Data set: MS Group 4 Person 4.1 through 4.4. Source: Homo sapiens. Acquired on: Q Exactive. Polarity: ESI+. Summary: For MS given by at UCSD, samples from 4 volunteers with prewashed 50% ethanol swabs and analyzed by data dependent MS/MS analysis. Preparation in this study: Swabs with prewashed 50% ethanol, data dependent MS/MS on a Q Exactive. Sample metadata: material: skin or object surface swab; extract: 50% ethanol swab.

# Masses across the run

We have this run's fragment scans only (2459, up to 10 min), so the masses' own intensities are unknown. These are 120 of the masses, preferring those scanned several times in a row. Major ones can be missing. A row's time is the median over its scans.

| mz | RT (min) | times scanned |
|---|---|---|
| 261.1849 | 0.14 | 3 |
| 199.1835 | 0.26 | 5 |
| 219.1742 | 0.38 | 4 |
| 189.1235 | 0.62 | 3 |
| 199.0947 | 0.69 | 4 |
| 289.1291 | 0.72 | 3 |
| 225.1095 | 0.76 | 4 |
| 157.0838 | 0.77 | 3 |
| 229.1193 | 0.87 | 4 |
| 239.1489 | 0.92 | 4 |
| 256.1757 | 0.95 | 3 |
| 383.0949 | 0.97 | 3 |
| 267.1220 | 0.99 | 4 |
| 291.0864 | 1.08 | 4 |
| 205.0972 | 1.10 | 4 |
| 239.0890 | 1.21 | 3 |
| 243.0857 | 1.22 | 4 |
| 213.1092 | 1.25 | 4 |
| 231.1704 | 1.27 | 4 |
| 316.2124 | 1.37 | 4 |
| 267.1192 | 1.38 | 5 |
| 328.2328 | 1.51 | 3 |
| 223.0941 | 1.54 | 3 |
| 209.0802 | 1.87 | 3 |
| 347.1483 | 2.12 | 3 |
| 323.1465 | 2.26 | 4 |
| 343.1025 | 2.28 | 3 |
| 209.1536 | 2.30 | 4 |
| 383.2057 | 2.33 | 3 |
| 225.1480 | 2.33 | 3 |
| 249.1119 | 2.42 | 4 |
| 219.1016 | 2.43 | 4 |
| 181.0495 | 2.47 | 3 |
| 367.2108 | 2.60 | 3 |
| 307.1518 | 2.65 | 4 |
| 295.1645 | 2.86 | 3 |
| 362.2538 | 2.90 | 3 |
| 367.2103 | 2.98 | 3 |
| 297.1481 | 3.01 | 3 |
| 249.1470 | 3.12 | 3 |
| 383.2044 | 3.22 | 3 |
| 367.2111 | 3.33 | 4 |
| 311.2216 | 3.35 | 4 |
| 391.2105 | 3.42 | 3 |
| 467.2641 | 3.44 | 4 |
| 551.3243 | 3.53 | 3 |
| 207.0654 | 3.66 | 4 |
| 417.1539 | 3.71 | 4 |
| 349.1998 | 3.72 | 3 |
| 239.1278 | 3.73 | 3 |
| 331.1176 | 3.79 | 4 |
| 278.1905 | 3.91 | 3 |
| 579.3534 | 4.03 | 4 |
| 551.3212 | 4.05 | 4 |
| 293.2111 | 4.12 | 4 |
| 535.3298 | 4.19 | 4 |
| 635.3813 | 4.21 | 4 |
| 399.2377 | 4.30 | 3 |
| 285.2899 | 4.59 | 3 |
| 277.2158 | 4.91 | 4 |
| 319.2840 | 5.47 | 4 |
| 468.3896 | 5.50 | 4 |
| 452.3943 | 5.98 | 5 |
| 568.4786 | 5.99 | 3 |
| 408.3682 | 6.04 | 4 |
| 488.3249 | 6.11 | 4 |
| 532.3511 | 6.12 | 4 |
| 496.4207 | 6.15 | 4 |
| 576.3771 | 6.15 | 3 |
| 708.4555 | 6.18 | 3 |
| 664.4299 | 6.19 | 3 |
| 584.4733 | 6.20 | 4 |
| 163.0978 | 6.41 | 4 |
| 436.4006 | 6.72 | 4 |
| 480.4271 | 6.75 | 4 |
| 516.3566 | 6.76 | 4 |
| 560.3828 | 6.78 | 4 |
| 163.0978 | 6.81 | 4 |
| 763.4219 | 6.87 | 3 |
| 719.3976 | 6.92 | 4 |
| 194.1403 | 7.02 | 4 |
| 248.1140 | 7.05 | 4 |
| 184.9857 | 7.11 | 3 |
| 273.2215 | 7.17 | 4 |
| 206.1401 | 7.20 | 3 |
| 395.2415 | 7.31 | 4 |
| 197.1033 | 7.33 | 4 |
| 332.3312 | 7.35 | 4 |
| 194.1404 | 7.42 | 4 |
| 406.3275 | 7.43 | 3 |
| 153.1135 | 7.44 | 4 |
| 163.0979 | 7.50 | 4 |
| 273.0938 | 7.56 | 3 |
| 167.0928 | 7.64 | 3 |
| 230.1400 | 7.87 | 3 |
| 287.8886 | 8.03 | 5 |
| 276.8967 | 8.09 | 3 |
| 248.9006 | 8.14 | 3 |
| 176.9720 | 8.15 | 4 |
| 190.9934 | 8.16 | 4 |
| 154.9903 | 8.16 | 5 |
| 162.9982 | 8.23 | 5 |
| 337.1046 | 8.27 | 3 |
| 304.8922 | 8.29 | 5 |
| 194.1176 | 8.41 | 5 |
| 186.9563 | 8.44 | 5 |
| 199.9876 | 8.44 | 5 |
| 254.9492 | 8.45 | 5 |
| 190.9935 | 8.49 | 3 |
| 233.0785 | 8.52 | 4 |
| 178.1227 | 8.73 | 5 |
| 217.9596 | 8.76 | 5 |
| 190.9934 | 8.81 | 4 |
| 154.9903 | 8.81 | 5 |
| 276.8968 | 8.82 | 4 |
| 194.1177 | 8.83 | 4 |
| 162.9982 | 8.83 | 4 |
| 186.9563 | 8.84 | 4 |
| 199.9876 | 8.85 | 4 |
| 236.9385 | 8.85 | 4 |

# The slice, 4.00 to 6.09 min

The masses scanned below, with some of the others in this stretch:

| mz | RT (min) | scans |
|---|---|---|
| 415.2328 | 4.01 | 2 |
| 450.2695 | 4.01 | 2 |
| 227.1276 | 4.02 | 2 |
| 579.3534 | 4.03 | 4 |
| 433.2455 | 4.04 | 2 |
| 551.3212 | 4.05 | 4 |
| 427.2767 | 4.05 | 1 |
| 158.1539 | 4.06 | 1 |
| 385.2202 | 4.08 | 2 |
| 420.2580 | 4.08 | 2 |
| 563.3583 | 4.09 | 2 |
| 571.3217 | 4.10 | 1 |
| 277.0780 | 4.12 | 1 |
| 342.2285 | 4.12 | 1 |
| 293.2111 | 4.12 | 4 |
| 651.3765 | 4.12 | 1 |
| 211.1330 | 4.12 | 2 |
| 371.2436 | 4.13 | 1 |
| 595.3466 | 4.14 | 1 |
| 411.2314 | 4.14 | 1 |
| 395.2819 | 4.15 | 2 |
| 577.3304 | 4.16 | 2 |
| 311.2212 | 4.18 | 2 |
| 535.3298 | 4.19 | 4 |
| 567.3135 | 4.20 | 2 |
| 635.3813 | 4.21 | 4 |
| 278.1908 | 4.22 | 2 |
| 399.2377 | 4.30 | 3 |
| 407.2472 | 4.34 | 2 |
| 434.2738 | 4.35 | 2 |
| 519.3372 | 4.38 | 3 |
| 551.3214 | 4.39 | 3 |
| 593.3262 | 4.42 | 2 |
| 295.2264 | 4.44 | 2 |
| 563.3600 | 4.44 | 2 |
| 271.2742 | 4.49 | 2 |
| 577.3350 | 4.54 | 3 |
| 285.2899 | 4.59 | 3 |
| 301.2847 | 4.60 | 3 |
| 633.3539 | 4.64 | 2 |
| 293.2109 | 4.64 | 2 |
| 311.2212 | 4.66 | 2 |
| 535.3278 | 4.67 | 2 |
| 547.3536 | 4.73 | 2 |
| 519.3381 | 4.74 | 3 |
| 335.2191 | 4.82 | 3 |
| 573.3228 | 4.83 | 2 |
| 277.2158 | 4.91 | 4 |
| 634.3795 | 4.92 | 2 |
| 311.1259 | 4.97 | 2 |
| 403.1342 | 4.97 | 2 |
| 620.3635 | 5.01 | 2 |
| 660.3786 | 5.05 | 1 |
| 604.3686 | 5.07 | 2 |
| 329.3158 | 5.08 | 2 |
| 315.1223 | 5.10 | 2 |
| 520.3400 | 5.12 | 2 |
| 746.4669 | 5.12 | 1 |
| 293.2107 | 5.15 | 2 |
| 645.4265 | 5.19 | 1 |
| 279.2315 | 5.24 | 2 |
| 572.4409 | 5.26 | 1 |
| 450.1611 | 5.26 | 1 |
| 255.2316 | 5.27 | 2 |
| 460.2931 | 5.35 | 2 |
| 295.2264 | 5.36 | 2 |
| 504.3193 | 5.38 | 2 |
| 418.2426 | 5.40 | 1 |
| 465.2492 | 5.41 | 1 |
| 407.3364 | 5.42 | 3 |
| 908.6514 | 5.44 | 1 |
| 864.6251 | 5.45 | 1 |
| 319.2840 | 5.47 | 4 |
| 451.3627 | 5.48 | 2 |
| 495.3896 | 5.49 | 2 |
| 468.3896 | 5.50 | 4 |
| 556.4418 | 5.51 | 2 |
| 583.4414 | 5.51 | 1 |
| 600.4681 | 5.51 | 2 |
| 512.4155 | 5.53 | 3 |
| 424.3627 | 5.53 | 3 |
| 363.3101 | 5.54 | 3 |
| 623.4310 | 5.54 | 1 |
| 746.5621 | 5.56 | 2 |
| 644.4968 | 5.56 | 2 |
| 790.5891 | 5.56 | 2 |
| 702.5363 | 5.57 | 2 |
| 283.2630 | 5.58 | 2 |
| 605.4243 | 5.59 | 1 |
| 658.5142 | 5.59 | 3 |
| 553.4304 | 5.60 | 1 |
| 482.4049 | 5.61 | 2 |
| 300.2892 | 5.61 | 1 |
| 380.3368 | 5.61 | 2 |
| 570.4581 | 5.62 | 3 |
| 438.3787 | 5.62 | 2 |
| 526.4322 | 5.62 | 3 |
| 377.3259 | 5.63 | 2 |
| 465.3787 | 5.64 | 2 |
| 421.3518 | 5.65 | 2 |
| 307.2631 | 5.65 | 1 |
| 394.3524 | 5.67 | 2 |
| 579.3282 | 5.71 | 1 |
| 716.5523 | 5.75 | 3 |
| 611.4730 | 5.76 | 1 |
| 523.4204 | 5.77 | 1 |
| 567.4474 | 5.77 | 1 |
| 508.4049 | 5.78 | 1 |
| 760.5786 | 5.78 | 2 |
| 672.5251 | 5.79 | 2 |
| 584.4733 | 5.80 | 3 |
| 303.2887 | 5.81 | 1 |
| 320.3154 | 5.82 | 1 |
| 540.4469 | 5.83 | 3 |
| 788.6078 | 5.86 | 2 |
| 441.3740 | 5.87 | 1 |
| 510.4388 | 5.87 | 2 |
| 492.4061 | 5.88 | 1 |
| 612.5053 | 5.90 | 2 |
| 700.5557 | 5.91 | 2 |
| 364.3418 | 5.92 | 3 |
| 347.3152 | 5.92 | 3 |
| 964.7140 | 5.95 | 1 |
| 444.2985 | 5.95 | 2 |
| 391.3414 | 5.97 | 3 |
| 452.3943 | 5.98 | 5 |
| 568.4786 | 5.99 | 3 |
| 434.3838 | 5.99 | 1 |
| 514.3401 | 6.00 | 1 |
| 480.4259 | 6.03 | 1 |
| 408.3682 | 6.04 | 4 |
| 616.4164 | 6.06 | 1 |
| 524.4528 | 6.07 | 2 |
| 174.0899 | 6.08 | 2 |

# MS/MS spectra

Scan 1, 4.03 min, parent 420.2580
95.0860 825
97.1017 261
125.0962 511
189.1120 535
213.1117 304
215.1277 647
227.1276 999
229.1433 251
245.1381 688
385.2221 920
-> Tentative composition C20H38NO8+.
Assigned peaks:
  95.0860: C7H11+
  97.1017: C7H13+
  125.0962: C8H13O+
  189.1120: C9H17O4+
  213.1117: C11H17O4+
  215.1277: C11H19O4+
  227.1276: C12H19O4+ loss of C8H19NO4
  229.1433: C12H21O4+ loss of C8H17NO4
  245.1381: C12H21O5+ loss of C8H17NO3
  385.2221: C20H33O7+ loss of H2O + NH3

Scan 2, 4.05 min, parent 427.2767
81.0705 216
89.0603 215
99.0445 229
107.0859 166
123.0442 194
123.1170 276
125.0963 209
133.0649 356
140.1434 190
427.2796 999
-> Fragments with one fitting formula: 140.1434 C9H18N+, 125.0963 C8H13O+, 123.1170 C9H15+, 123.0442 C7H7O2+, 107.0859 C8H11+, 99.0445 C5H7O2+, 89.0603 C4H9O2+, 81.0705 C6H9+. Possible markers: 89.0603 (polyethylene glycol unit).

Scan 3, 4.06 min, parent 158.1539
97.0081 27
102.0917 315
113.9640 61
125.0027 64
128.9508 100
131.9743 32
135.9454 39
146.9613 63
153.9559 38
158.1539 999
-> Tentative composition C9H20NO+.

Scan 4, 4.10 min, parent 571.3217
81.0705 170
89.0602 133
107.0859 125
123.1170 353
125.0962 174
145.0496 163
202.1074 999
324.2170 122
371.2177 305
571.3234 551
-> Tentative formulas, best first: C28H47N2O10+, score 0.34. Fragments with one fitting formula: 125.0962 C8H13O+, 123.1170 C9H15+, 107.0859 C8H11+, 89.0602 C4H9O2+, 81.0705 C6H9+.

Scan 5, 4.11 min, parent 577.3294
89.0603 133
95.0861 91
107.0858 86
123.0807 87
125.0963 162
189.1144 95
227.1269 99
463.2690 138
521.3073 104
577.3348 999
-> Fragments with one fitting formula: 125.0963 C8H13O+, 123.0807 C8H11O+, 107.0858 C8H11+, 95.0861 C7H11+, 89.0603 C4H9O2+. Possible markers: 89.0603 (polyethylene glycol unit).

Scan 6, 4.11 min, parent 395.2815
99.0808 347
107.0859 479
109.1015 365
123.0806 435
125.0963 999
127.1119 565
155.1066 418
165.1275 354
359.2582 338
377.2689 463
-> Fragments with one fitting formula: 165.1275 C11H17O+, 155.1066 C9H15O2+, 127.1119 C8H15O+, 125.0963 C8H13O+, 123.0806 C8H11O+, 109.1015 C8H13+, 107.0859 C8H11+, 99.0808 C6H11O+.

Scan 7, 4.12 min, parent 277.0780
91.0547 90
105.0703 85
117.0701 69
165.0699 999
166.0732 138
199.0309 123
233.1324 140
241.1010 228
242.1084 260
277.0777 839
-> Tentatively (2-Chlorophenyl)diphenylmethanol, OC(c1ccccc1)(c1ccccc1)c1ccccc1Cl (C19H15ClO, [M+H-H2O]+). Class: Triphenyl compounds.
Chance of each structure for C19H15ClO [M+H-H2O]+:
  (2-Chlorophenyl)diphenylmethanol, OC(c1ccccc1)(c1ccccc1)c1ccccc1Cl, p=0.69
  (4-chlorophenyl)-diphenylmethanol, OC(c1ccccc1)(c1ccccc1)c1ccc(Cl)cc1, p=0.03
  other, p=0.28
Assigned peaks:
  91.0547: C7H7+ loss of C12H7Cl
  105.0703: C8H9+ loss of C11H5Cl
  117.0701: C9H9+ loss of C10H5Cl
  165.0699: C13H9+ loss of C6H5Cl
  199.0309: C13H8Cl+ loss of C6H6
  241.1010: C19H13+ loss of HCl
  242.1084: C19H14+•
  277.0777: precursor

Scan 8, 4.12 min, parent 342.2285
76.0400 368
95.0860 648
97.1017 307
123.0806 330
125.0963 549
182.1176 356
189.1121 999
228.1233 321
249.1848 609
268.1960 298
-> Tentatively the lipid FA 16:2;O2 amide of glycine (C18H31NO5, [M+H]+).
Assigned peaks:
  76.0400: C2H6NO2+
  95.0860: C7H11+
  97.1017: C7H13+
  123.0806: C8H11O+
  125.0963: C8H13O+
  182.1176: C10H16NO2+ loss of C8H16O3
  189.1121: C9H17O4+ loss of C9H15NO
  228.1233: C11H18NO4+ loss of C7H14O
  249.1848: C16H25O2+ loss of C2H7NO3

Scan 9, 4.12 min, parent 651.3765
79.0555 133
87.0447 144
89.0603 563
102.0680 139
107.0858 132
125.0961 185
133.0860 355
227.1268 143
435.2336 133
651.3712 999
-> Fragments with one fitting formula: 133.0860 C6H13O3+, 125.0961 C8H13O+, 107.0858 C8H11+, 89.0603 C4H9O2+, 87.0447 C4H7O2+. Possible markers: 133.0860 (polyethylene glycol unit), 89.0603 (polyethylene glycol unit).

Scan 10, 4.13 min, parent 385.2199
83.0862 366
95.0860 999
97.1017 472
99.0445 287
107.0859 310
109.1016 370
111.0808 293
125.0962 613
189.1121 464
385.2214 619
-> Tentative formulas, best first: C18H34NaO7+, score 0.22. Fragments with one fitting formula: 125.0962 C8H13O+, 111.0808 C7H11O+, 109.1016 C8H13+, 107.0859 C8H11+, 99.0445 C5H7O2+, 97.1017 C7H13+, 95.0860 C7H11+, 83.0862 C6H11+.

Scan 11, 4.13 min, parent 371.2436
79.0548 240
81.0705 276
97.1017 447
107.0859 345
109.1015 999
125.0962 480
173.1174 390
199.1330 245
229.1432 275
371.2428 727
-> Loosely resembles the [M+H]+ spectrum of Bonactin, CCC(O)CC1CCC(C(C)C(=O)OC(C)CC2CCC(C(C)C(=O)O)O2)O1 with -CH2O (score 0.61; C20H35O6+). Tentative formulas, best first: C20H35O6+, score 0.88. Top candidate: [M+H]+ of C20H34O6. If C20H35O6+: fragments: 229.1432 C12H21O4+, 199.1330 C11H19O3+, 173.1174 C9H17O3+, 125.0962 C8H13O+, 109.1015 C8H13+, 107.0859 C8H11+, 97.1017 C7H13+, 81.0705 C6H9+, 79.0548 C6H7+.

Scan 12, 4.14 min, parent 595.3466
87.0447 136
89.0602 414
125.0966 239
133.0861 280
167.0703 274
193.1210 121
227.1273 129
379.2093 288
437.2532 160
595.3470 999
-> Fragments with one fitting formula: 133.0861 C6H13O3+, 125.0966 C8H13O+, 89.0602 C4H9O2+, 87.0447 C4H7O2+. Possible markers: 133.0861 (polyethylene glycol unit), 89.0602 (polyethylene glycol unit).

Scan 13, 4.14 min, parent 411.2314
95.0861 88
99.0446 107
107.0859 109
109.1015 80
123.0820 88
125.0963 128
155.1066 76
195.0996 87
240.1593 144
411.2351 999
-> Fragments with one fitting formula: 155.1066 C9H15O2+, 125.0963 C8H13O+, 109.1015 C8H13+, 107.0859 C8H11+, 99.0446 C5H7O2+, 95.0861 C7H11+.

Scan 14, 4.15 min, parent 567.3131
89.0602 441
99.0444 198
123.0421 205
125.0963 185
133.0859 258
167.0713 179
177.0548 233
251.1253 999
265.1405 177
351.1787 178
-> Fragments with one fitting formula: 133.0859 C6H13O3+, 125.0963 C8H13O+, 99.0444 C5H7O2+, 89.0602 C4H9O2+. Possible markers: 133.0859 (polyethylene glycol unit), 89.0602 (polyethylene glycol unit).

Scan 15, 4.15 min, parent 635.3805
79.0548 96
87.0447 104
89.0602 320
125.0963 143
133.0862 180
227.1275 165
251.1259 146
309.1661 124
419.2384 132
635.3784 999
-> Fragments with one fitting formula: 133.0862 C6H13O3+, 125.0963 C8H13O+, 89.0602 C4H9O2+, 87.0447 C4H7O2+, 79.0548 C6H7+. Possible markers: 133.0862 (polyethylene glycol unit), 89.0602 (polyethylene glycol unit).

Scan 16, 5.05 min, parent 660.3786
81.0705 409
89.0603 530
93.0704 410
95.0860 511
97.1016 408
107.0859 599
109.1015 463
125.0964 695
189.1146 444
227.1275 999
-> Fragments with one fitting formula: 125.0964 C8H13O+, 109.1015 C8H13+, 107.0859 C8H11+, 97.1016 C7H13+, 95.0860 C7H11+, 93.0704 C7H9+, 89.0603 C4H9O2+, 81.0705 C6H9+. Possible markers: 89.0603 (polyethylene glycol unit).

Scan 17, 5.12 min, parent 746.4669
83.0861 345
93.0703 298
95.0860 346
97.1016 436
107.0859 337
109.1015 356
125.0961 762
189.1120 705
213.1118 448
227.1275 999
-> Tentative formulas, best first: C38H68NO13+, score 0.26. Fragments with one fitting formula: 125.0961 C8H13O+, 109.1015 C8H13+, 107.0859 C8H11+, 97.1016 C7H13+, 95.0860 C7H11+, 93.0703 C7H9+, 83.0861 C6H11+.

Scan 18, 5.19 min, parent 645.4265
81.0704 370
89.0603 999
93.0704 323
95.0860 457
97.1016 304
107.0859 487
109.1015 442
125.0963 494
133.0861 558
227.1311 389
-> Fragments with one fitting formula: 133.0861 C6H13O3+, 125.0963 C8H13O+, 109.1015 C8H13+, 107.0859 C8H11+, 97.1016 C7H13+, 95.0860 C7H11+, 93.0704 C7H9+, 89.0603 C4H9O2+, 81.0704 C6H9+. Possible markers: 133.0861 (polyethylene glycol unit), 89.0603 (polyethylene glycol unit).

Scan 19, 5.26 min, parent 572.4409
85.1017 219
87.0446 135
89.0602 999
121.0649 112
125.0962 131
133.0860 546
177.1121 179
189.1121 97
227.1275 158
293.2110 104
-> Fragments with one fitting formula: 133.0860 C6H13O3+, 125.0962 C8H13O+, 121.0649 C8H9O+, 89.0602 C4H9O2+, 87.0446 C4H7O2+, 85.1017 C6H13+. Possible markers: 133.0860 (polyethylene glycol unit), 89.0602 (polyethylene glycol unit).

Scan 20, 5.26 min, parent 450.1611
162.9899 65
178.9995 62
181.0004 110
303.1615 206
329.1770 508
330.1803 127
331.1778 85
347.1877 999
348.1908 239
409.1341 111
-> Tentative composition C18H28NO12+. This spectrum alone may not be enough to confirm it. Much of the strong signal is not assigned to this ion.

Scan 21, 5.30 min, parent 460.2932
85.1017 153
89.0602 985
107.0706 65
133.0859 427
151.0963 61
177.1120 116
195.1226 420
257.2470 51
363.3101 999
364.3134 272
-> Likely CCCCCCCCCCCCOCCOCCOCCOCCOS(=O)(=O)O or a close isomer (C20H42O8S, [M+NH4]+). Class: Organic sulfuric acids and derivatives.
Assigned peaks:
  85.1017: C6H13+
  89.0602: C4H9O2+
  107.0706: C4H11O3+
  133.0859: C6H13O3+
  151.0963: C6H15O4+
  177.1120: C8H17O4+
  195.1226: C8H19O5+
  257.2470: C16H33O2+
  363.3101: C20H43O5+ loss of H3NO3S

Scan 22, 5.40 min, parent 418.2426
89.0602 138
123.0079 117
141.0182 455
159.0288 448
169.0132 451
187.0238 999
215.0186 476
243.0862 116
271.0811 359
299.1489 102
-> Likely formula C20H32O8 ([M+NH4]+, ion C20H36NO8+). Class: Carboxylic acids and derivatives.
Assigned peaks:
  89.0602: C4H9O2+
  141.0182: C6H5O4+
  159.0288: C6H7O5+
  169.0132: C7H5O5+
  187.0238: C7H7O6+
  215.0186: C8H7O7+
  243.0862: C11H15O6+ loss of C9H21NO2
  299.1489: C15H23O6+ loss of C5H13NO2

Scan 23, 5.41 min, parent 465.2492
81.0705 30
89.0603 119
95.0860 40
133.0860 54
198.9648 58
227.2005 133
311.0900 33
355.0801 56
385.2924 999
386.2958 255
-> Elutes with scan 21, and the two masses fit one molecule, C20H42O8S, as [M+NH4]+ there and [M+Na]+ here. The ion is then C20H42NaO8S+.
Chance of each structure for C20H42O8S [M+Na]+:
  CCCCCCCCCCCCOCCOCCOCCOCCOS(=O)(=O)O, p=0.23
  other, p=0.77
Assigned peaks:
  89.0603: C4H9O2+
  95.0860: C7H11+
  133.0860: C6H13O3+
  227.2005: C14H27O2+
  385.2924: C20H42NaO5+ loss of SO3

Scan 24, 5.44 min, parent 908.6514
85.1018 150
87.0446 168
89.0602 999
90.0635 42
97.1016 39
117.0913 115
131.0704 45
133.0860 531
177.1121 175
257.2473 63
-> Likely formula C44H90O17 ([M+NH4]+, ion C44H94NO17+). Class: Organooxygen compounds.
Assigned peaks:
  85.1018: C6H13+
  87.0446: C4H7O2+
  89.0602: C4H9O2+
  117.0913: C6H13O2+
  131.0704: C6H11O3+
  133.0860: C6H13O3+
  177.1121: C8H17O4+
  257.2473: C16H33O2+

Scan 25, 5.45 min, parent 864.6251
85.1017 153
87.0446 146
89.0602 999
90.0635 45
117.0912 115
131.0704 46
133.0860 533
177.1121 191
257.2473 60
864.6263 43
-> Likely formula C42H86O16 ([M+NH4]+, ion C42H90NO16+). Class: Organooxygen compounds.
Assigned peaks:
  85.1017: C6H13+
  87.0446: C4H7O2+
  89.0602: C4H9O2+
  117.0912: C6H13O2+
  131.0704: C6H11O3+
  133.0860: C6H13O3+
  177.1121: C8H17O4+
  257.2473: C16H33O2+
  864.6263: precursor

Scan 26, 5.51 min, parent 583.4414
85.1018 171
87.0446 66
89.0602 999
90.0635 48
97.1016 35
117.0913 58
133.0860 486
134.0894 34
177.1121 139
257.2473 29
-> Likely Polidocanol, CCCCCCCCCCCCOCCOCCOCCOCCOCCOCCOCCOCCOCCO or a close isomer (C30H62O10, [M+H]+). Class: Organooxygen compounds.
Assigned peaks:
  85.1018: C6H13+
  87.0446: C4H7O2+
  89.0602: C4H9O2+
  117.0913: C6H13O2+
  133.0860: C6H13O3+
  177.1121: C8H17O4+

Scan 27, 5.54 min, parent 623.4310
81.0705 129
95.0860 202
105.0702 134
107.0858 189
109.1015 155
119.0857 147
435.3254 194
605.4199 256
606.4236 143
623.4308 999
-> Composition C39H59O6+; not identified further.
Assigned peaks:
  81.0705: C6H9+
  95.0860: C7H11+
  105.0702: C8H9+
  107.0858: C8H11+
  109.1015: C8H13+
  119.0857: C9H11+
  435.3254: C30H43O2+ loss of C9H16O4
  605.4199: C39H57O5+ loss of H2O
  623.4308: precursor

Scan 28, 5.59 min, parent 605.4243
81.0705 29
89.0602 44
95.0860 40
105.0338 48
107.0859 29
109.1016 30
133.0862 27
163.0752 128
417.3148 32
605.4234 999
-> Comes out with scan 26, and the two masses fit one molecule, C30H62O10, as [M+H]+ there and [M+Na]+ here. Tentatively Polidocanol, CCCCCCCCCCCCOCCOCCOCCOCCOCCOCCOCCOCCOCCO or a related isomer (C30H62O10, [M+Na]+). Class: Organooxygen compounds. Another ion of the same compound would help confirm this.
Assigned peaks:
  81.0705: C6H9+
  89.0602: C4H9O2+
  95.0860: C7H11+
  105.0338: C7H5O+
  107.0859: C8H11+
  109.1016: C8H13+
  133.0862: C6H13O3+
  163.0752: C10H11O2+
  605.4234: precursor

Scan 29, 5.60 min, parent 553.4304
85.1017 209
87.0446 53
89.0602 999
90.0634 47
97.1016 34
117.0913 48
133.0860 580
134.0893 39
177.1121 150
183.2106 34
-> Composition C29H61O9+; not identified further. Class: Organooxygen compounds.
Assigned peaks:
  85.1017: C6H13+
  87.0446: C4H7O2+
  89.0602: C4H9O2+
  117.0913: C6H13O2+
  133.0860: C6H13O3+
  177.1121: C8H17O4+

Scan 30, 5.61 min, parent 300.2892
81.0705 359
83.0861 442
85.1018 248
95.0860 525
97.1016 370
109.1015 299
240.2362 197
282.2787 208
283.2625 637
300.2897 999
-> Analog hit: Heptadecanoyl Ethanolamide | CCCCCCCCCCCCCCCCC(=O)NCCO | [M+H]+ | delta -14.0157 | -CH2. Formula C18H37NO2, [M+H]+. The formula is firmer than the structure.
Assigned peaks:
  81.0705: C6H9+
  83.0861: C6H11+
  85.1018: C6H13+
  95.0860: C7H11+
  97.1016: C7H13+
  109.1015: C8H13+
  282.2787: C18H36NO+ loss of H2O
  300.2897: precursor

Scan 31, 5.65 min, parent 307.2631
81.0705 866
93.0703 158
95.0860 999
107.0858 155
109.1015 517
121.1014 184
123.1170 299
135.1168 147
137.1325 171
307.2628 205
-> Likely formula C20H34O2 ([M+H]+, ion C20H35O2+). Class: Fatty Acyls.
Assigned peaks:
  81.0705: C6H9+
  93.0703: C7H9+
  95.0860: C7H11+
  107.0858: C8H11+
  109.1015: C8H13+ loss of C12H22O2
  121.1014: C9H13+ loss of C11H22O2
  123.1170: C9H15+ loss of C11H20O2
  135.1168: C10H15+ loss of C10H20O2
  137.1325: C10H17+ loss of C10H18O2
  307.2628: precursor

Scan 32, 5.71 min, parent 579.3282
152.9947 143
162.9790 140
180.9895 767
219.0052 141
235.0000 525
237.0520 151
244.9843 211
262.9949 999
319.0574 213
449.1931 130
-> Tentative composition C28H52O10P+.
Assigned peaks:
  152.9947: C3H6O5P+
  162.9790: C4H4O5P+
  180.9895: C4H6O6P+
  219.0052: C7H8O6P+
  235.0000: C7H8O7P+
  237.0520: C8H14O6P+
  244.9843: C8H6O7P+
  262.9949: C8H8O8P+
  449.1931: C20H34O9P+ loss of C8H18O

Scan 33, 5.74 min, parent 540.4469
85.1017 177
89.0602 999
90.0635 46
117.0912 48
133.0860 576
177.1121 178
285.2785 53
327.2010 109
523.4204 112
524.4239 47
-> Tentatively CCCCCCCCCCCCCCOCCOCCOCCOCCOCCOCCOCCO or a related isomer (C28H58O8, [M+NH4]+).
Assigned peaks:
  85.1017: C6H13+
  117.0912: C6H13O2+
  285.2785: C18H37O2+
  327.2010: C14H31O8+
  523.4204: C28H59O8+ loss of NH3

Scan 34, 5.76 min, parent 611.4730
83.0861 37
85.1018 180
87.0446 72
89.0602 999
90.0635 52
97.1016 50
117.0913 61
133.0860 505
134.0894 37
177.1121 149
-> Composition C32H67O10+; not identified further.
Assigned peaks:
  85.1018: C6H13+
  87.0446: C4H7O2+
  89.0602: C4H9O2+
  97.1016: C7H13+
  117.0913: C6H13O2+
  133.0860: C6H13O3+
  177.1121: C8H17O4+

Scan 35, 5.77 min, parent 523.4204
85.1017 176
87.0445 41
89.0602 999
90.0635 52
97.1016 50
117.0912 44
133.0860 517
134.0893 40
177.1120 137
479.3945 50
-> Comes out with scan 33, and together they fit one molecule, C28H58O8, as [M+NH4]+ there and [M+H]+ here. The ion is then C28H59O8+.
Chance of each structure for C28H58O8 [M+H]+:
  CCCCCCCCCCCCCCOCCOCCOCCOCCOCCOCCOCCO, p=0.47
  other, p=0.53
Assigned peaks:
  85.1017: C6H13+
  87.0445: C4H7O2+
  97.1016: C7H13+
  117.0912: C6H13O2+
  479.3945: C26H55O7+ loss of C2H4O

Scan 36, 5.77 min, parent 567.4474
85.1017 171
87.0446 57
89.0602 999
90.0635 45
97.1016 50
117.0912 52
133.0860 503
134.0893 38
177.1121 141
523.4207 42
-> Likely formula C30H62O9 ([M+H]+, ion C30H63O9+). Class: Organooxygen compounds.
Chance of each structure for C30H62O9 [M+H]+:
  CCCCCCCCCCCCCCOCCOCCOCCOCCOCCOCCOCCOCCO, p=0.49
  other, p=0.51
Assigned peaks:
  85.1017: C6H13+
  87.0446: C4H7O2+
  89.0602: C4H9O2+
  97.1016: C7H13+
  117.0912: C6H13O2+
  133.0860: C6H13O3+
  177.1121: C8H17O4+
  523.4207: C28H59O8+ loss of C2H4O

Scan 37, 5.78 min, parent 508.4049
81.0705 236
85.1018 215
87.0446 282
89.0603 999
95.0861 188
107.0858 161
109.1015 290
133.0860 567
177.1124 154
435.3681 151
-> Fragments with one fitting formula: 133.0860 C6H13O3+, 109.1015 C8H13+, 107.0858 C8H11+, 95.0861 C7H11+, 89.0603 C4H9O2+, 87.0446 C4H7O2+, 85.1018 C6H13+, 81.0705 C6H9+. Possible markers: 133.0860 (polyethylene glycol unit), 89.0603 (polyethylene glycol unit).

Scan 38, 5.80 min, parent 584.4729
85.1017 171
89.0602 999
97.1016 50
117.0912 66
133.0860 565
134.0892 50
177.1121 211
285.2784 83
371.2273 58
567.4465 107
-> Comes out with scan 36, and together they fit one molecule, C30H62O9, as [M+H]+ there and [M+NH4]+ here. Tentatively CCCCCCCCCCCCCCOCCOCCOCCOCCOCCOCCOCCOCCO or a related isomer (C30H62O9, [M+NH4]+). Class: Organooxygen compounds.
Assigned peaks:
  85.1017: C6H13+
  89.0602: C4H9O2+
  97.1016: C7H13+
  117.0912: C6H13O2+
  133.0860: C6H13O3+
  177.1121: C8H17O4+
  285.2784: C18H37O2+
  371.2273: C16H35O9+
  567.4465: C30H63O9+ loss of NH3

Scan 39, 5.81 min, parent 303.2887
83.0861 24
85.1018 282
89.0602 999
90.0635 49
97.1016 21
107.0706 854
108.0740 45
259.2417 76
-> Tentatively 2-(2-tetradecoxyethoxy)ethanol, CCCCCCCCCCCCCCOCCOCCO or a related isomer (C18H38O3, [M+H]+).
Assigned peaks:
  85.1018: C6H13+
  107.0706: C4H11O3+ loss of C14H28

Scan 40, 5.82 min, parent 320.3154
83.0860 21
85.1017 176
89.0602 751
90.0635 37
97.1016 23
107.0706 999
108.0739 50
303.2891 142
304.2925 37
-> Elutes with scan 39, and the two masses fit one molecule, C18H38O3, as [M+H]+ there and [M+NH4]+ here. That would make the ion C18H42NO3+.
Chance of each structure for C18H38O3 [M+NH4]+:
  2-(2-tetradecoxyethoxy)ethanol, CCCCCCCCCCCCCCOCCOCCO, p=0.25
  CC(C)CCCCCCCCCCCOCCOCCO (in silico), p=0.04
  other, p=0.71
Assigned peaks:
  85.1017: C6H13+
  107.0706: C4H11O3+
  303.2891: C18H39O3+ loss of NH3

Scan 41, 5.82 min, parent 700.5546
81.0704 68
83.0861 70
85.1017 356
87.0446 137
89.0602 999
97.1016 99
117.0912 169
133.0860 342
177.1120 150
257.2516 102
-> Likely formula C36H74O11 ([M+NH4]+, ion C36H78NO11+). Class: Organooxygen compounds.
Chance of each structure for C36H74O11 [M+NH4]+:
  CCCCCCCCCCCCCCCCOCCOCCOCCOCCOCCOCCOCCOCCOCCOCCO, p=0.50
  other, p=0.50
Assigned peaks:
  81.0704: C6H9+
  83.0861: C6H11+
  85.1017: C6H13+
  87.0446: C4H7O2+
  89.0602: C4H9O2+
  97.1016: C7H13+
  117.0912: C6H13O2+
  133.0860: C6H13O3+
  177.1120: C8H17O4+

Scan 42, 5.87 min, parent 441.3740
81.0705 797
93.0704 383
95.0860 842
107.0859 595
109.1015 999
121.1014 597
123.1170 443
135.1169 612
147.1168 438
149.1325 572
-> Likely formula C30H48O2 ([M+H]+, ion C30H49O2+). Class: Prenol lipids.
Chance of each structure for C30H48O2 [M+H]+:
  allobetulone, CC1(C)CCC23CCC4(C)C(CCC5C6(C)CCC(=O)C(C)(C)C6CCC54C)C2C1OC3, p=0.08
  Canophyllal, CC1C(=O)CCC2C1(C)CCC1C2(C)CCC2(C)C3CC(C)(C)CCC3(C=O)CCC12C, p=0.06
  other, p=0.86
Assigned peaks:
  81.0705: C6H9+
  93.0704: C7H9+
  95.0860: C7H11+
  107.0859: C8H11+
  109.1015: C8H13+
  121.1014: C9H13+
  123.1170: C9H15+
  135.1169: C10H15+
  147.1168: C11H15+
  149.1325: C11H17+

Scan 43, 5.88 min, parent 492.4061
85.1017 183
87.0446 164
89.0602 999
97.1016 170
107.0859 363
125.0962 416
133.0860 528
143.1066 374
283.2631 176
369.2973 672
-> Likely formula C30H50O4 ([M+NH4]+, ion C30H54NO4+). This scan alone may not settle the call.
Chance of each structure for C30H50O4 [M+NH4]+:
  eichlerianic acid, C=C(C)C1CCC2(C)C(CCC3C(C4(C)CCC(C(C)(C)O)O4)CCC32C)C1(C)CCC(=O)O, p=0.20
  (3alphaOH,20S,24S)-3,19:20,24-Diepoxydammarane-3,25-diol, CC(C)(O)C1CCC(C)(C2CCC3(C)C2CCC2C45CCC(O)(OC4)C(C)(C)C5CCC23C)O1, p=0.03
  other, p=0.77
Assigned peaks:
  85.1017: C6H13+
  87.0446: C4H7O2+
  97.1016: C7H13+
  107.0859: C8H11+
  125.0962: C8H13O+
  143.1066: C8H15O2+
  283.2631: C18H35O2+

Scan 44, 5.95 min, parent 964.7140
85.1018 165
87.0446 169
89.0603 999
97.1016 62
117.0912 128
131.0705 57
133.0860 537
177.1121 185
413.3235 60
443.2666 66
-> Likely formula C48H98O17 ([M+NH4]+, ion C48H102NO17+).
Assigned peaks:
  85.1018: C6H13+
  87.0446: C4H7O2+
  89.0603: C4H9O2+
  97.1016: C7H13+
  117.0912: C6H13O2+
  131.0705: C6H11O3+
  133.0860: C6H13O3+
  177.1121: C8H17O4+

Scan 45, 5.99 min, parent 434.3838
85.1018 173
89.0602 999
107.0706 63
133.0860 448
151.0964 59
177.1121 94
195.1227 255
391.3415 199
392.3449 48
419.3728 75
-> Composition C24H52NO5+; not identified further.
Assigned peaks:
  85.1018: C6H13+
  107.0706: C4H11O3+
  151.0964: C6H15O4+
  195.1227: C8H19O5+
  391.3415: C22H47O5+ loss of C2H5N

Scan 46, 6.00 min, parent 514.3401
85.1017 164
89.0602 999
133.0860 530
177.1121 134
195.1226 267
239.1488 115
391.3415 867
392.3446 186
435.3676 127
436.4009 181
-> Composition C24H52NO8S+; not identified further. Another ion of the same compound would help confirm this.
Assigned peaks:
  85.1017: C6H13+
  89.0602: C4H9O2+
  133.0860: C6H13O3+
  177.1121: C8H17O4+
  195.1226: C8H19O5+
  239.1488: C10H23O6+
  391.3415: C22H47O5+ loss of C2H5NO3S
  435.3676: C24H51O6+ loss of HNO2S

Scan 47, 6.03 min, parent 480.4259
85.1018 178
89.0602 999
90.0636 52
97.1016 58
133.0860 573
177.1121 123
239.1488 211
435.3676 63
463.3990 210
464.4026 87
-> Likely formula C26H54O6 ([M+NH4]+, ion C26H58NO6+). Class: Organooxygen compounds.
Assigned peaks:
  85.1018: C6H13+
  97.1016: C7H13+
  239.1488: C10H23O6+
  435.3676: C24H51O6+ loss of C2H7N
  463.3990: C26H55O6+ loss of NH3

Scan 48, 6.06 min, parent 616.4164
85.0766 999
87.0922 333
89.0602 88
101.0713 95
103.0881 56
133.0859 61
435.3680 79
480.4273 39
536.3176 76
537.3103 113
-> Fragments with one fitting formula: 133.0859 C6H13O3+, 101.0713 C4H9N2O+, 89.0602 C4H9O2+, 87.0922 C4H11N2+, 85.0766 C4H9N2+.

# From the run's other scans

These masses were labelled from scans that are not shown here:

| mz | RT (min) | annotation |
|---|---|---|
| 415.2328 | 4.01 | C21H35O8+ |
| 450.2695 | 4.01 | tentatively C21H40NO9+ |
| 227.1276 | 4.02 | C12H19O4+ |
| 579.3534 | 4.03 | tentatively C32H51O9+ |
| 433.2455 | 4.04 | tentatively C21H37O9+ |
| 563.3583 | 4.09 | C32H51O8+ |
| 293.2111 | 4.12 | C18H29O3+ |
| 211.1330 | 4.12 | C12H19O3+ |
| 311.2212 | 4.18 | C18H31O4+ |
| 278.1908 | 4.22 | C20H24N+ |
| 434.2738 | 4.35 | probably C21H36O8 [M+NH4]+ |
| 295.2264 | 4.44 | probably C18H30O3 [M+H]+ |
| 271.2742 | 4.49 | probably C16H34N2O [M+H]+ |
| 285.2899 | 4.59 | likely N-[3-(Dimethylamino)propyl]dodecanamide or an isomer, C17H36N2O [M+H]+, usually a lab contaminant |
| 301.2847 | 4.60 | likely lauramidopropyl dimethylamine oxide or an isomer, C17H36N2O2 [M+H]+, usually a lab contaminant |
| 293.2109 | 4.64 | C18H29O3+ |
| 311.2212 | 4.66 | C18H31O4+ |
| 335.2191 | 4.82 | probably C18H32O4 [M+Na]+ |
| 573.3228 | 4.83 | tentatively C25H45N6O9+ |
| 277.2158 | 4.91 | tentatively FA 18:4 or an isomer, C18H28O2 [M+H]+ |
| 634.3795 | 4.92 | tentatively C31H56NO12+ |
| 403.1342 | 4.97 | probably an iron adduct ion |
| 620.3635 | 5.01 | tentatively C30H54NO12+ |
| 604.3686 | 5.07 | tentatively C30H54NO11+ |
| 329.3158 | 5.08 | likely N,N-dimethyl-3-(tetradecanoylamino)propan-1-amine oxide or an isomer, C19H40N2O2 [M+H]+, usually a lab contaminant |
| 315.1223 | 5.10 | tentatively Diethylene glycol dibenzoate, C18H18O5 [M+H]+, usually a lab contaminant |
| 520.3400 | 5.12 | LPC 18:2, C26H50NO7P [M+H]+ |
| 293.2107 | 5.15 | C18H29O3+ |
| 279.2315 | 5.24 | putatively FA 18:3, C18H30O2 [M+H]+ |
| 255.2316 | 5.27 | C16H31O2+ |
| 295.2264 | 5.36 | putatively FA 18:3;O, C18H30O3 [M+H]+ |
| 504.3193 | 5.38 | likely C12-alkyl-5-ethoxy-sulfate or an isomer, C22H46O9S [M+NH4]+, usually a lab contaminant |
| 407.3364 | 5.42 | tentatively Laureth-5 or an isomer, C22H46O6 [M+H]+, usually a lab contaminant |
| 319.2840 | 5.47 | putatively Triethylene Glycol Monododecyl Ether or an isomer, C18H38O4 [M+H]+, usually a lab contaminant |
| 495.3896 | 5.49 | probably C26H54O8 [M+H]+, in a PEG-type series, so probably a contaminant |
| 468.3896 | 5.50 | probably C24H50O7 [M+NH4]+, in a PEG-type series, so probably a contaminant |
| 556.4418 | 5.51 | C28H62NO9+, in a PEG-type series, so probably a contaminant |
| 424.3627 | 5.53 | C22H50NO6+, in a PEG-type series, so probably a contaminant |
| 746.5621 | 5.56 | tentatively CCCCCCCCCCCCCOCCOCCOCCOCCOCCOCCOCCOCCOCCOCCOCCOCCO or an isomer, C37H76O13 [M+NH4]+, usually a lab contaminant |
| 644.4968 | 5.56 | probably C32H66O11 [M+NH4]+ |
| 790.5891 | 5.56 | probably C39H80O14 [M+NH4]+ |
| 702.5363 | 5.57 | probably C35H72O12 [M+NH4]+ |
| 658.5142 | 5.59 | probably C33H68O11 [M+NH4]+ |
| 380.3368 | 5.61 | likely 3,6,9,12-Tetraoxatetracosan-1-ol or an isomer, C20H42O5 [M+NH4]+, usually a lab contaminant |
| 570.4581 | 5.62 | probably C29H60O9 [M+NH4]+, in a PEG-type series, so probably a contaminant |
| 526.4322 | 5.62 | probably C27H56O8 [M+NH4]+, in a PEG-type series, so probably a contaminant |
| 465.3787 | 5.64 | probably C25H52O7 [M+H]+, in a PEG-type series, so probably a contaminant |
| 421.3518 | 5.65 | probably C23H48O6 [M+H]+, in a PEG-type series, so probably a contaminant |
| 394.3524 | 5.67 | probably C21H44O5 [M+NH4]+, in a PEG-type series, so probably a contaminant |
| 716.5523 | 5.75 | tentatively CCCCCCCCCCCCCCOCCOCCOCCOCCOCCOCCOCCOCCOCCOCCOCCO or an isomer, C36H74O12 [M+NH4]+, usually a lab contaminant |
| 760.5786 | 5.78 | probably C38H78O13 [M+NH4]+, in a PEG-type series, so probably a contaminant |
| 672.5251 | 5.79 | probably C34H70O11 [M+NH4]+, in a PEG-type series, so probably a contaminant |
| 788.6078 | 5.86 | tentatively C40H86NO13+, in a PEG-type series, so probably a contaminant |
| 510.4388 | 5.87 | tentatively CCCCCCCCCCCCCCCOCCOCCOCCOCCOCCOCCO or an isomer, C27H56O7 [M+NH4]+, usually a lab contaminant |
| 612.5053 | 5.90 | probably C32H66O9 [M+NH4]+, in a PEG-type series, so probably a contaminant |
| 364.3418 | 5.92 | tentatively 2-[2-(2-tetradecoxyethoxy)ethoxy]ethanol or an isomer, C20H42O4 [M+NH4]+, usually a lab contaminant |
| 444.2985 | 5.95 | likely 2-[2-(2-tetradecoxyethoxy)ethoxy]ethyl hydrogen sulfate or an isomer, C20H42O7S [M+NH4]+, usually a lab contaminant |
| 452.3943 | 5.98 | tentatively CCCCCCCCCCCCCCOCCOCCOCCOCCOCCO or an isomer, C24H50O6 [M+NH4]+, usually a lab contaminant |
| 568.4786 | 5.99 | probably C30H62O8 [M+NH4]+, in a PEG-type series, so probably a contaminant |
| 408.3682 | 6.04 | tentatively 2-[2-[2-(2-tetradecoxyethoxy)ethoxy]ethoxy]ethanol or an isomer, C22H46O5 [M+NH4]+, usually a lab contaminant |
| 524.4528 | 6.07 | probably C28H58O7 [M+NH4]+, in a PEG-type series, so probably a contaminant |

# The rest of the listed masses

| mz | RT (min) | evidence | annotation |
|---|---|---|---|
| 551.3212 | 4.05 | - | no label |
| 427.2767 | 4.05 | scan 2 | no label |
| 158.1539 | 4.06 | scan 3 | tentatively C9H20NO+ |
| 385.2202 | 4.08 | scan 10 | no label |
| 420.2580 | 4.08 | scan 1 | tentatively C20H38NO8+ |
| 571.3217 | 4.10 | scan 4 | no label |
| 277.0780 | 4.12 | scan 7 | tentatively (2-Chlorophenyl)diphenylmethanol, C19H15ClO [M+H-H2O]+ |
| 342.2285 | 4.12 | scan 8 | tentatively FA 16:2;O2 amide of glycine, C18H31NO5 [M+H]+ |
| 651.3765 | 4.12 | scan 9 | no label |
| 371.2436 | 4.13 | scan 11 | no label |
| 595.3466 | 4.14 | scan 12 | no label |
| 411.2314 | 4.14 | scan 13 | no label |
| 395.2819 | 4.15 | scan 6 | no label |
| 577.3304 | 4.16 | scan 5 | no label |
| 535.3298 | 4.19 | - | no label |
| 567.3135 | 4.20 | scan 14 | no label |
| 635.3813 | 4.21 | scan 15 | no label |
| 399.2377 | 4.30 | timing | probably [M+H-H2O]+ of the molecule that gives 434.2738 (C21H36O8) |
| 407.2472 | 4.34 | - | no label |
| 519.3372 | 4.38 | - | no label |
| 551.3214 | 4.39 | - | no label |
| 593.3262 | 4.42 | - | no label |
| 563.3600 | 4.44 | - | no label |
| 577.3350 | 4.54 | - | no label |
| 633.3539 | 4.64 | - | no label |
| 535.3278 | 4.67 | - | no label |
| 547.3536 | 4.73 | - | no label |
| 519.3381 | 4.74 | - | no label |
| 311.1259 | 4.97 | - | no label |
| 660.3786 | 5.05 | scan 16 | no label |
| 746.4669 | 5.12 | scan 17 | no label |
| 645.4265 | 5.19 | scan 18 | no label |
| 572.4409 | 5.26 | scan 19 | no label |
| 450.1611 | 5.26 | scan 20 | tentatively C18H28NO12+ (the spectrum may be mixed) |
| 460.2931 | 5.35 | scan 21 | likely CCCCCCCCCCCCOCCOCCOCCOCCOS(=O)(=O)O or an isomer, C20H42O8S [M+NH4]+, usually a lab contaminant |
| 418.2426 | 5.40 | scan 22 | probably C20H32O8 [M+NH4]+ |
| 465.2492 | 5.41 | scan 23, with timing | probably [M+Na]+ of the molecule that gives 460.2931 (likely CCCCCCCCCCCCOCCOCCOCCOCCOS(=O)(=O)O or an isomer), usually a lab contaminant |
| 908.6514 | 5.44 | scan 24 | probably C44H90O17 [M+NH4]+ |
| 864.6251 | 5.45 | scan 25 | probably C42H86O16 [M+NH4]+ |
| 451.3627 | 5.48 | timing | probably [M+H]+ of the molecule that gives 468.3896 (C24H50O7), in a PEG-type series, so probably a contaminant |
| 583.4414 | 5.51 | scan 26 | likely Polidocanol or an isomer, C30H62O10 [M+H]+, usually a lab contaminant |
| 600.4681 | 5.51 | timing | probably [M+NH4]+ of the molecule that gives 583.4414 (likely Polidocanol or an isomer), usually a lab contaminant |
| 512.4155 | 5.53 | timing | probably [M+NH4]+ of the molecule that gives 495.3896 (C26H54O8), in a PEG-type series, so probably a contaminant |
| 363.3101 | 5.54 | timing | probably [M+H]+ of the molecule that gives 380.3368 (likely 3,6,9,12-Tetraoxatetracosan-1-ol or an isomer), usually a lab contaminant |
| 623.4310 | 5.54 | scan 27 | C39H59O6+ |
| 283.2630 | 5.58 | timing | probably [M+H-NH3]+ of the molecule that gives 300.2892 (C18H37NO2) |
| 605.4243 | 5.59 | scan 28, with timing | probably [M+Na]+ of the molecule that gives 583.4414 (likely Polidocanol or an isomer), usually a lab contaminant |
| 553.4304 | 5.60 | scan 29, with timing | probably [M+H]+ of the molecule that gives 570.4581 (C29H60O9), in a PEG-type series, so probably a contaminant |
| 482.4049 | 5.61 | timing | probably [M+NH4]+ of the molecule that gives 465.3787 (C25H52O7), in a PEG-type series, so probably a contaminant |
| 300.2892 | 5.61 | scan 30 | probably C18H37NO2 [M+H]+ |
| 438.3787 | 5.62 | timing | probably [M+NH4]+ of the molecule that gives 421.3518 (C23H48O6), in a PEG-type series, so probably a contaminant |
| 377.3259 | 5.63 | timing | probably [M+H]+ of the molecule that gives 394.3524 (C21H44O5), in a PEG-type series, so probably a contaminant |
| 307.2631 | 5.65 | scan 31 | probably C20H34O2 [M+H]+ |
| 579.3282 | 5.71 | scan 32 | tentatively C28H52O10P+ |
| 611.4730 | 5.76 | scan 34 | C32H67O10+, in a PEG-type series, so probably a contaminant |
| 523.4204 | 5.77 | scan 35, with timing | probably [M+H]+ of the molecule that gives 540.4469 (tentatively CCCCCCCCCCCCCCOCCOCCOCCOCCOCCOCCOCCO or an isomer), usually a lab contaminant |
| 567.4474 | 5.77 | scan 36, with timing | probably [M+H]+ of the molecule that gives 584.4733 (tentatively CCCCCCCCCCCCCCOCCOCCOCCOCCOCCOCCOCCOCCO or an isomer), usually a lab contaminant |
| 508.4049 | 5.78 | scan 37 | no label |
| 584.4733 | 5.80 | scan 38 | tentatively CCCCCCCCCCCCCCOCCOCCOCCOCCOCCOCCOCCOCCO or an isomer, C30H62O9 [M+NH4]+, usually a lab contaminant |
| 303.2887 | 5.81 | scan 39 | tentatively 2-(2-tetradecoxyethoxy)ethanol or an isomer, C18H38O3 [M+H]+, usually a lab contaminant |
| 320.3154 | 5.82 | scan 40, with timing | probably [M+NH4]+ of the molecule that gives 303.2887 (tentatively 2-(2-tetradecoxyethoxy)ethanol or an isomer), usually a lab contaminant |
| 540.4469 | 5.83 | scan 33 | tentatively CCCCCCCCCCCCCCOCCOCCOCCOCCOCCOCCOCCO or an isomer, C28H58O8 [M+NH4]+, usually a lab contaminant |
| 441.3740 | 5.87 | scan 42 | probably C30H48O2 [M+H]+ |
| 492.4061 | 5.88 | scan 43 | probably C30H50O4 [M+NH4]+ |
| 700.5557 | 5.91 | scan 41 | probably C36H74O11 [M+NH4]+, in a PEG-type series, so probably a contaminant |
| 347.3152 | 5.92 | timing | probably [M+H]+ of the molecule that gives 364.3418 (tentatively 2-[2-(2-tetradecoxyethoxy)ethoxy]ethanol or an isomer), usually a lab contaminant |
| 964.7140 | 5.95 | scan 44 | probably C48H98O17 [M+NH4]+ |
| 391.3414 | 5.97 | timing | probably [M+H]+ of the molecule that gives 408.3682 (C22H46O5), usually a lab contaminant |
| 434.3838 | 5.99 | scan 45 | C24H52NO5+ |
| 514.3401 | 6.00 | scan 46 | probably C24H52NO8S+ |
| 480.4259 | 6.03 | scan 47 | probably C26H54O6 [M+NH4]+, in a PEG-type series, so probably a contaminant |
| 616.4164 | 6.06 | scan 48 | no label |
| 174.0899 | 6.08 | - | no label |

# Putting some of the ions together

- At 4.35 min, 2 masses probably come from one molecule, C21H36O8: 434.2738 [M+NH4]+ and 399.2377 [M+H-H2O]+.
- At 5.35 min, 2 masses probably come from one molecule, likely CCCCCCCCCCCCOCCOCCOCCOCCOS(=O)(=O)O or an isomer (C20H42O8S), usually a lab contaminant: 460.2931 [M+NH4]+ and 465.2492 [M+Na]+.
- At 5.49 min, 2 masses probably come from one molecule, C26H54O8, in a PEG-type series, so probably a contaminant: 495.3896 [M+H]+ and 512.4155 [M+NH4]+.
- At 5.50 min, 2 masses probably come from one molecule, C24H50O7, in a PEG-type series, so probably a contaminant: 468.3896 [M+NH4]+ and 451.3627 [M+H]+.
- At 5.51 min, 3 masses probably come from one molecule, likely Polidocanol or an isomer (C30H62O10), usually a lab contaminant: 583.4414 [M+H]+, 605.4243 [M+Na]+ and 600.4681 [M+NH4]+.
- At 5.61 min, 2 masses probably come from one molecule, C18H37NO2: 300.2892 [M+H]+ and 283.2630 [M+H-NH3]+.
- At 5.61 min, 2 masses probably come from one molecule, likely 3,6,9,12-Tetraoxatetracosan-1-ol or an isomer (C20H42O5), usually a lab contaminant: 380.3368 [M+NH4]+ and 363.3101 [M+H]+.
- At 5.62 min, 2 masses probably come from one molecule, C29H60O9, in a PEG-type series, so probably a contaminant: 570.4581 [M+NH4]+ and 553.4304 [M+H]+.
- At 5.64 min, 2 masses probably come from one molecule, C25H52O7, in a PEG-type series, so probably a contaminant: 465.3787 [M+H]+ and 482.4049 [M+NH4]+.
- At 5.65 min, 2 masses probably come from one molecule, C23H48O6, in a PEG-type series, so probably a contaminant: 421.3518 [M+H]+ and 438.3787 [M+NH4]+.
- At 5.67 min, 2 masses probably come from one molecule, C21H44O5, in a PEG-type series, so probably a contaminant: 394.3524 [M+NH4]+ and 377.3259 [M+H]+.
- At 5.80 min, 2 masses probably come from one molecule, tentatively CCCCCCCCCCCCCCOCCOCCOCCOCCOCCOCCOCCOCCO or an isomer (C30H62O9), usually a lab contaminant: 584.4733 [M+NH4]+ and 567.4474 [M+H]+.
- At 5.81 min, 2 masses probably come from one molecule, tentatively 2-(2-tetradecoxyethoxy)ethanol or an isomer (C18H38O3), usually a lab contaminant: 303.2887 [M+H]+ and 320.3154 [M+NH4]+.
- At 5.83 min, 2 masses probably come from one molecule, tentatively CCCCCCCCCCCCCCOCCOCCOCCOCCOCCOCCOCCO or an isomer (C28H58O8), usually a lab contaminant: 540.4469 [M+NH4]+ and 523.4204 [M+H]+.
- At 5.92 min, 2 masses probably come from one molecule, tentatively 2-[2-(2-tetradecoxyethoxy)ethoxy]ethanol or an isomer (C20H42O4), usually a lab contaminant: 364.3418 [M+NH4]+ and 347.3152 [M+H]+.
- At 6.04 min, 2 masses probably come from one molecule, tentatively 2-[2-[2-(2-tetradecoxyethoxy)ethoxy]ethoxy]ethanol or an isomer (C22H46O5), usually a lab contaminant: 408.3682 [M+NH4]+ and 391.3414 [M+H]+.